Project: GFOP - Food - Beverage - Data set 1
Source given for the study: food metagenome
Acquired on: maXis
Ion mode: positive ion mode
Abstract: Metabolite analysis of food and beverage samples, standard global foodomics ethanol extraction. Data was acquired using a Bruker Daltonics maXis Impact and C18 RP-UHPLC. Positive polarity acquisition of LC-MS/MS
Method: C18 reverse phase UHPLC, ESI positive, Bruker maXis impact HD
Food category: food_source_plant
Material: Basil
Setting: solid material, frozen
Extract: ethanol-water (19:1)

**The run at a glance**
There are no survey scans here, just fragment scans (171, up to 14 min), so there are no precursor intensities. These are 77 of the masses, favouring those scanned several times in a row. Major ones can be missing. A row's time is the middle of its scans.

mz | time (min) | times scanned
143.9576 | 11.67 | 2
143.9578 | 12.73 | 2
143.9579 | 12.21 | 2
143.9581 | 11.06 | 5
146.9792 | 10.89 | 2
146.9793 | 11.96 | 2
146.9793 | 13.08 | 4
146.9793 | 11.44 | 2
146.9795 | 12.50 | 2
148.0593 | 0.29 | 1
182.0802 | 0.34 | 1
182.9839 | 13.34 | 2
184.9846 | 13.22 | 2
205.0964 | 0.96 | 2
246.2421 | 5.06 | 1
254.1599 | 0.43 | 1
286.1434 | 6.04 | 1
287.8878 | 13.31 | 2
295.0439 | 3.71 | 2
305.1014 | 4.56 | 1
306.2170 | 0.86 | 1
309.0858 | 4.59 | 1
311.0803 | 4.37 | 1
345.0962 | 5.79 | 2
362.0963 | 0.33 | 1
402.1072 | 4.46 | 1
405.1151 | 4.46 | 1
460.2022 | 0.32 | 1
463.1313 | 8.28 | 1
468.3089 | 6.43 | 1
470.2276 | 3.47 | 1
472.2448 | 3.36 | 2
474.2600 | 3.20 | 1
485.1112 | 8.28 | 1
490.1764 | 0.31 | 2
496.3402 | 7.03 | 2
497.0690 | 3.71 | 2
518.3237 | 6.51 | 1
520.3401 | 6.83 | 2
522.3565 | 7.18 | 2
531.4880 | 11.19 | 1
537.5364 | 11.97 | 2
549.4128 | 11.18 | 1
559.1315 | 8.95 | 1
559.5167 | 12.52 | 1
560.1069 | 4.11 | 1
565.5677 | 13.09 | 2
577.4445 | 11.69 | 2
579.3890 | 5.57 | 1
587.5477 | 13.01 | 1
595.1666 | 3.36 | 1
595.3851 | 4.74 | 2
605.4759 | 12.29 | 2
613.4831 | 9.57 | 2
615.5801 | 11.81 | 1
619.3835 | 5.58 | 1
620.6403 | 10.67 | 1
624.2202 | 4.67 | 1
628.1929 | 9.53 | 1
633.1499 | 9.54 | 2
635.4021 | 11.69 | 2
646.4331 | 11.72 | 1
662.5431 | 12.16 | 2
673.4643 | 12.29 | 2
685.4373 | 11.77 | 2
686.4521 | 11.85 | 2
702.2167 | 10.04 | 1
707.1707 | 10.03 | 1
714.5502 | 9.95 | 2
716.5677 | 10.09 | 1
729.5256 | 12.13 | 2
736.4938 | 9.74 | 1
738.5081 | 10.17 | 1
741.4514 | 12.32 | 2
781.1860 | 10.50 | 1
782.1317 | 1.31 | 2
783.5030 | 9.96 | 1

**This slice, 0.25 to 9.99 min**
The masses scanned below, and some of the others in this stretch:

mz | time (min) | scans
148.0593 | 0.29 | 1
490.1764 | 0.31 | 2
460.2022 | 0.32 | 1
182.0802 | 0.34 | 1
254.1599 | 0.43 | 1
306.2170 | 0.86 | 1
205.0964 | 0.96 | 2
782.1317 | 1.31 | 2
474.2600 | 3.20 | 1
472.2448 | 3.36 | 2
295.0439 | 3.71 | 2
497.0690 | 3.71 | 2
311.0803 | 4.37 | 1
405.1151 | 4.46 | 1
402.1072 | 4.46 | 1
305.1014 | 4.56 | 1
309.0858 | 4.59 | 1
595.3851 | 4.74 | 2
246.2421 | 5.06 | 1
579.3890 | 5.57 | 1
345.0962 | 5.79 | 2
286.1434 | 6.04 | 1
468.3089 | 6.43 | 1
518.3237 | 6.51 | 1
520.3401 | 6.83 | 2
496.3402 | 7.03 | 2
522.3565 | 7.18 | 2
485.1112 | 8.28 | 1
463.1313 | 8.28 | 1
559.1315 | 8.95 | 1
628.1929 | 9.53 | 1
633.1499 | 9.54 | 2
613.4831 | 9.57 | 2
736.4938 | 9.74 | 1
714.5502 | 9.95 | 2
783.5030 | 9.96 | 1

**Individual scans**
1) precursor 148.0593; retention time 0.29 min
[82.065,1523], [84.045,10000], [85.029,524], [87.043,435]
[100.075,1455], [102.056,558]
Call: [M+H]+ of C5H9NO4, probably glutamic acid, NC(CCC(=O)O)C(=O)O. Class: Carboxylic acids and derivatives.
Structure candidates for C5H9NO4 [M+H]+, most likely first:
  glutamic acid, NC(CCC(=O)O)C(=O)O: 0.89
  other: 0.11

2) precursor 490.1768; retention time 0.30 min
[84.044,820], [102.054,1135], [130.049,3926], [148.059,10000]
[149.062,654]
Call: Likely magnesium adduct ion: MgC17H30N4O11+.

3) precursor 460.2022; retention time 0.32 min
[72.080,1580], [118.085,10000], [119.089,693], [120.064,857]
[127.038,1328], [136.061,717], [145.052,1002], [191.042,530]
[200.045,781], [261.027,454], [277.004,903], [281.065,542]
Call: Small ions: 120.064 C4H10NO3+, 118.085 C5H12NO2+, 72.080 C4H10N+.

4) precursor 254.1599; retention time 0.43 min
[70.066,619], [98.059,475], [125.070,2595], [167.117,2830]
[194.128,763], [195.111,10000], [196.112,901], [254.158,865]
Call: Fragment formulas: 195.111 C10H15N2O2+, 194.128 C10H16N3O+, 167.117 C9H15N2O+, 125.070 C6H9N2O+, 98.059 C5H8NO+, 70.066 C4H8N+. Tentatively Verpacamide A, NC(N)=NCCCC1NC(=O)C2CCCN2C1=O or a related isomer (C11H19N5O2, [M+H]+). Class: Carboxylic acids and derivatives.

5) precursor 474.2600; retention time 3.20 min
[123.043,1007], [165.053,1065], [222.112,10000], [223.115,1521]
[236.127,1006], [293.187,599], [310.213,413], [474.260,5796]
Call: Peaks explained: 236.127 C13H18NO3+, 222.112 C12H16NO3+, 165.053 C9H9O3+, 123.043 C7H7O2+. [M+H]+ of C25H35N3O6, probably Di-dihydrocaffeoyl spermidine, O=C(CCc1ccc(O)c(O)c1)NCCCCNCCCNC(=O)CCc1ccc(O)c(O)c1. Class: Phenols.
Structure candidates for C25H35N3O6 [M+H]+, most likely first:
  Di-dihydrocaffeoyl spermidine, O=C(CCc1ccc(O)c(O)c1)NCCCCNCCCNC(=O)CCc1ccc(O)c(O)c1: 0.79
  NCCCCN(CCCNC(=O)CCc1ccc(O)c(O)c1)C(=O)CCc1ccc(O)c(O)c1: 0.06
  NCCCNCCCCN(C(=O)CCc1ccc(O)c(O)c1)C(=O)CCc1ccc(O)c(O)c1: 0.03
  NCCCN(CCCCNC(=O)CCc1ccc(O)c(O)c1)C(=O)CCc1ccc(O)c(O)c1: 0.03
  other: 0.09

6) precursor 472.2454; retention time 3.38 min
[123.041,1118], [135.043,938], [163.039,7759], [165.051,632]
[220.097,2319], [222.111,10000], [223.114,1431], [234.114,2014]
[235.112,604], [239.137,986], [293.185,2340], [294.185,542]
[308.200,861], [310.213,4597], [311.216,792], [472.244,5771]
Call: [M+H]+ of C25H33N3O6; best candidate, uncertain: O=C(C=Cc1ccc(O)c(O)c1)NCCCCNCCCNC(=O)CCc1ccc(O)c(O)c1. Class: Phenols.
Structure candidates for C25H33N3O6 [M+H]+, most likely first:
  O=C(C=Cc1ccc(O)c(O)c1)NCCCCNCCCNC(=O)CCc1ccc(O)c(O)c1: 0.61
  other: 0.39

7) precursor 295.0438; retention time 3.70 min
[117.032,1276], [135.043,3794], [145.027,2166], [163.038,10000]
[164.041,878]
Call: Peaks explained: 163.038 C9H7O3+, 145.027 C9H5O2+, 135.043 C8H7O2+, 117.032 C8H5O+. Composition C13H11O8+; not identified further.

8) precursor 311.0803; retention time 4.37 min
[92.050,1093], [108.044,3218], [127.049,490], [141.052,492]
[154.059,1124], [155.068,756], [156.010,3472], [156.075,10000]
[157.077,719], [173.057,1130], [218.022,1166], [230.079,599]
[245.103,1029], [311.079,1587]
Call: [M+H]+ of C12H14N4O4S, probably Sulfadimethoxine, COc1cc(NS(=O)(=O)c2ccc(N)cc2)nc(OC)n1. Class: Benzene and substituted derivatives.
Structure candidates for C12H14N4O4S [M+H]+, most likely first:
  Sulfadimethoxine, COc1cc(NS(=O)(=O)c2ccc(N)cc2)nc(OC)n1: 0.79
  sulphamoprine, COc1cc(OC)nc(NS(=O)(=O)c2ccc(N)cc2)n1: 0.09
  Sulfadoxine, COc1ncnc(NS(=O)(=O)c2ccc(N)cc2)c1OC: 0.05
  other: 0.07

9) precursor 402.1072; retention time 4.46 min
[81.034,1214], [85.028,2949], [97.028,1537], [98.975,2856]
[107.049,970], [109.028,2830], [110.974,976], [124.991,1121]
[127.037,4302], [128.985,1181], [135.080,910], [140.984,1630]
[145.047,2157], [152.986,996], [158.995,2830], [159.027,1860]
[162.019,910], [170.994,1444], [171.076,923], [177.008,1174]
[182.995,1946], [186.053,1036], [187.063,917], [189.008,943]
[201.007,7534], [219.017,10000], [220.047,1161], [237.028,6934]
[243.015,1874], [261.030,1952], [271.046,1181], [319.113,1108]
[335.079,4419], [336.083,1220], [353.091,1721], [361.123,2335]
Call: Small ions: 85.028 C4H5O2+, 81.034 C5H5O+.

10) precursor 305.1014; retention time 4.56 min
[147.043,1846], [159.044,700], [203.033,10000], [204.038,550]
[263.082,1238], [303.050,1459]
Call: [M+H]+ of C16H16O6, probably Oxypeucedanin, CC(C)(O)C(O)COc1c2ccoc2cc2oc(=O)ccc12. Class: Coumarins and derivatives.
Structure candidates for C16H16O6 [M+H]+, most likely first:
  Oxypeucedanin, CC(C)(O)C(O)COc1c2ccoc2cc2oc(=O)ccc12: 0.80
  other: 0.20

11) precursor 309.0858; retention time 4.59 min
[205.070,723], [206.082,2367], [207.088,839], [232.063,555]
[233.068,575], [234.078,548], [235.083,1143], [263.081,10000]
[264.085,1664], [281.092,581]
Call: Precursor loses CH2O2 to 263.081, C2H2O3 to 235.083. [M+H]+ of C17H12N2O4, probably Flazin, O=C(O)c1cc2c([nH]c3ccccc32)c(-c2ccc(CO)o2)n1. Class: Harmala alkaloids.
Structure candidates for C17H12N2O4 [M+H]+, most likely first:
  Flazin, O=C(O)c1cc2c([nH]c3ccccc32)c(-c2ccc(CO)o2)n1: 0.81
  other: 0.19

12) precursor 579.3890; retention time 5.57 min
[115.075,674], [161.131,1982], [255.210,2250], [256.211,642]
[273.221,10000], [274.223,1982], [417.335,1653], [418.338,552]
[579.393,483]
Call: Precursor loses C6H10O5 to 417.335. Fragment formulas: 417.335 C27H45O3+, 273.221 C19H29O+, 255.210 C19H27+, 161.131 C12H17+, 115.075 C6H11O2+. [M+H]+ of C33H54O8; probably Timosaponin a1, CC1CCC2(OC1)OC1CC3C4CCC5CC(OC6OC(CO)C(O)C(O)C6O)CCC5(C)C4CCC3(C)C1C2C or a near isomer.
Structure candidates, most likely first:
  Timosaponin a1, CC1CCC2(OC1)OC1CC3C4CCC5CC(OC6OC(CO)C(O)C(O)C6O)CCC5(C)C4CCC3(C)C1C2C as [M+H]+: 0.20
  Asparagoside B, CC(CCC1(O)OC2CC3C4CCC5CC(O)CCC5(C)C4CCC3(C)C2C1C)COC1OC(CO)C(O)C(O)C1O as [M+H-H2O]+: 0.07
  other: 0.73

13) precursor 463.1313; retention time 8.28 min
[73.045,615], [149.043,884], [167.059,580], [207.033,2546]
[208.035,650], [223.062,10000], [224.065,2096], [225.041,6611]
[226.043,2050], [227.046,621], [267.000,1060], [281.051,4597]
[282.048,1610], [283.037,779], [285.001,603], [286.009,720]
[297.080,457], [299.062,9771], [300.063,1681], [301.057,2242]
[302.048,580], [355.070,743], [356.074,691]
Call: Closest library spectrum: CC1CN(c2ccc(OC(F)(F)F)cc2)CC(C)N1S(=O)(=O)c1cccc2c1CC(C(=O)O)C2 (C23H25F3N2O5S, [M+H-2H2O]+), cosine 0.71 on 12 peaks; too weak to name it.

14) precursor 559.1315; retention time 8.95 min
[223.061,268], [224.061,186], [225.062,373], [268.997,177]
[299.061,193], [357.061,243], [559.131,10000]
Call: Likely siloxane background ion. This scan alone may not settle the call.

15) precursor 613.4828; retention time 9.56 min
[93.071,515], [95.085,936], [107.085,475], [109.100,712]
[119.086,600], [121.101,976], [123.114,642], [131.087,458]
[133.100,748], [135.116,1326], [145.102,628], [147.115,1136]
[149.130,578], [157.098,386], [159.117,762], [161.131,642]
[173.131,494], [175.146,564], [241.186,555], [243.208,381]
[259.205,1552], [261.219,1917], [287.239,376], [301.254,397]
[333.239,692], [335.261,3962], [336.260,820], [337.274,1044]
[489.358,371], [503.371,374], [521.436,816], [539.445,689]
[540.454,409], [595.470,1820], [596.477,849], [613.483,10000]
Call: Precursor loses H2O to 595.470. Composition C39H65O5+; not identified further. Class: Glycerolipids.

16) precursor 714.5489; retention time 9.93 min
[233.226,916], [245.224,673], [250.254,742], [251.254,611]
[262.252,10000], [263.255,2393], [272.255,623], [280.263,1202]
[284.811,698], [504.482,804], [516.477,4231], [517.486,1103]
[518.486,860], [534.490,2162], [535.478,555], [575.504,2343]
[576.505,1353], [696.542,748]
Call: Fragments: 575.504 C37H67O4+, 516.477 C34H62NO2+, 262.252 C18H32N+. Tentatively the lipid HexCer 34:2;O3 (C40H75NO9, [M+H]+).

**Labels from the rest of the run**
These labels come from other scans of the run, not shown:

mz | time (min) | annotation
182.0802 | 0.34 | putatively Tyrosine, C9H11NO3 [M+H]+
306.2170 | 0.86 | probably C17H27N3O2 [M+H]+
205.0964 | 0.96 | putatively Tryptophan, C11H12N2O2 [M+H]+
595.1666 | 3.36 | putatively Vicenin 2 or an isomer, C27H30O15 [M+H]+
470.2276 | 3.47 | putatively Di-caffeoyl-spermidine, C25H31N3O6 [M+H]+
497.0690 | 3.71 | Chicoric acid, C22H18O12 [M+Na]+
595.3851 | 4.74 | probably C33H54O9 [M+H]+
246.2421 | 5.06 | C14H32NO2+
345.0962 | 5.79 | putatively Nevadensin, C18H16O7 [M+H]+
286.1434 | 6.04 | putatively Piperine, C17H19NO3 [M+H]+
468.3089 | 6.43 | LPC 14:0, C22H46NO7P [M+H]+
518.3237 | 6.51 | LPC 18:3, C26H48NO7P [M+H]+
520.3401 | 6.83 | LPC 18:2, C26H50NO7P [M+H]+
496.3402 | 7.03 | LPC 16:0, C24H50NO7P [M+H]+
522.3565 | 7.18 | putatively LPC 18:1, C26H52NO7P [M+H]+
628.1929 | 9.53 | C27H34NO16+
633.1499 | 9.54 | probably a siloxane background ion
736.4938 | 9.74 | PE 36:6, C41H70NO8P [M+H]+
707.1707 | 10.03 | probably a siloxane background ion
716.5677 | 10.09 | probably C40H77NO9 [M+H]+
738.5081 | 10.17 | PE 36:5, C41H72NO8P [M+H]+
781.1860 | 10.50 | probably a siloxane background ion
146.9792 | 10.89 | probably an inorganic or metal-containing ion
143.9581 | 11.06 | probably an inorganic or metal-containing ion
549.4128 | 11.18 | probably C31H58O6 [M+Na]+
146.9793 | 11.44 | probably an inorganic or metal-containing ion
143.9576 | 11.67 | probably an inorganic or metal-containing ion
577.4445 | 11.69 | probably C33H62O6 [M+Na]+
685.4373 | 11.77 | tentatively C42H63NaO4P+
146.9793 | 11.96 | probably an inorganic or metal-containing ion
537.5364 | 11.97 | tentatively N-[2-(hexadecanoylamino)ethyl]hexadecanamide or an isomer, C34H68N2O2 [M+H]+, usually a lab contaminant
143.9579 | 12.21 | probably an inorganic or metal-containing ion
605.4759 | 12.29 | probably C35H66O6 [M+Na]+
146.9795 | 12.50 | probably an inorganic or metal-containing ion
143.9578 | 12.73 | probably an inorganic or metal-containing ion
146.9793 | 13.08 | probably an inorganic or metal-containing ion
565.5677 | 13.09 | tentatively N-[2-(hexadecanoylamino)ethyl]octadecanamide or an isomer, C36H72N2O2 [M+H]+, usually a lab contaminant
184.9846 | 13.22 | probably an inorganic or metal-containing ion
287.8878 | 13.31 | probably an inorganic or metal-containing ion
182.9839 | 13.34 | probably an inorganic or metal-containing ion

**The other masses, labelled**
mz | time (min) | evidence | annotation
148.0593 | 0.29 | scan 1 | likely glutamic acid, C5H9NO4 [M+H]+
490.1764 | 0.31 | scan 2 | probably a magnesium adduct ion
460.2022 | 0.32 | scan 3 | unassigned
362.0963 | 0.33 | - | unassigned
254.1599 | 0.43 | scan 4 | tentatively Verpacamide A or an isomer, C11H19N5O2 [M+H]+
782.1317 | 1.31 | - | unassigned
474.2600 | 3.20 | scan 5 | likely Di-dihydrocaffeoyl spermidine, C25H35N3O6 [M+H]+
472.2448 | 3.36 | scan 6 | tentatively O=C(C=Cc1ccc(O)c(O)c1)NCCCCNCCCNC(=O)CCc1ccc(O)c(O)c1, C25H33N3O6 [M+H]+
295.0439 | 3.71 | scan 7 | C13H11O8+
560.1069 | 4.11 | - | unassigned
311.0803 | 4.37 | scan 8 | likely Sulfadimethoxine, C12H14N4O4S [M+H]+, often an added standard
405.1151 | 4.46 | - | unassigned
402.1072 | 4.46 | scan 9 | unassigned
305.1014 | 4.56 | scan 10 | likely Oxypeucedanin, C16H16O6 [M+H]+
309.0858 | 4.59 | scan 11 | likely Flazin, C17H12N2O4 [M+H]+
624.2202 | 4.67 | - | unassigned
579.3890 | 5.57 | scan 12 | likely Timosaponin a1 or an isomer, C33H54O8 [M+H]+
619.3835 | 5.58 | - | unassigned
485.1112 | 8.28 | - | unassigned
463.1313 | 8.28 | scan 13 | unassigned
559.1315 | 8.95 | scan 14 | probably a siloxane background ion
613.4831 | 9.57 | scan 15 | C39H65O5+
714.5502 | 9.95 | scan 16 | tentatively HexCer 34:2;O3, C40H75NO9 [M+H]+
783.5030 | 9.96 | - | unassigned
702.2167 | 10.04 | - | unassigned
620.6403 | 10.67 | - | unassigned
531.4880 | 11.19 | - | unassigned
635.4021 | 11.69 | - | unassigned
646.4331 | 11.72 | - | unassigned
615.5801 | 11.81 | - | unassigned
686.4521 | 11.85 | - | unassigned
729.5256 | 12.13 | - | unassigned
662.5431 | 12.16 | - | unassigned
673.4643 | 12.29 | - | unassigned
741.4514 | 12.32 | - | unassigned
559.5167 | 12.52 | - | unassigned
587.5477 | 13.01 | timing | probably [M+Na]+ of the molecule that gives 565.5677 (tentatively N-[2-(hexadecanoylamino)ethyl]octadecanamide or an isomer), usually a lab contaminant

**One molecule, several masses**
- At 13.09 min, 2 masses probably come from one molecule, tentatively N-[2-(hexadecanoylamino)ethyl]octadecanamide or an isomer (C36H72N2O2), usually a lab contaminant: 565.5677 [M+H]+ and 587.5477 [M+Na]+.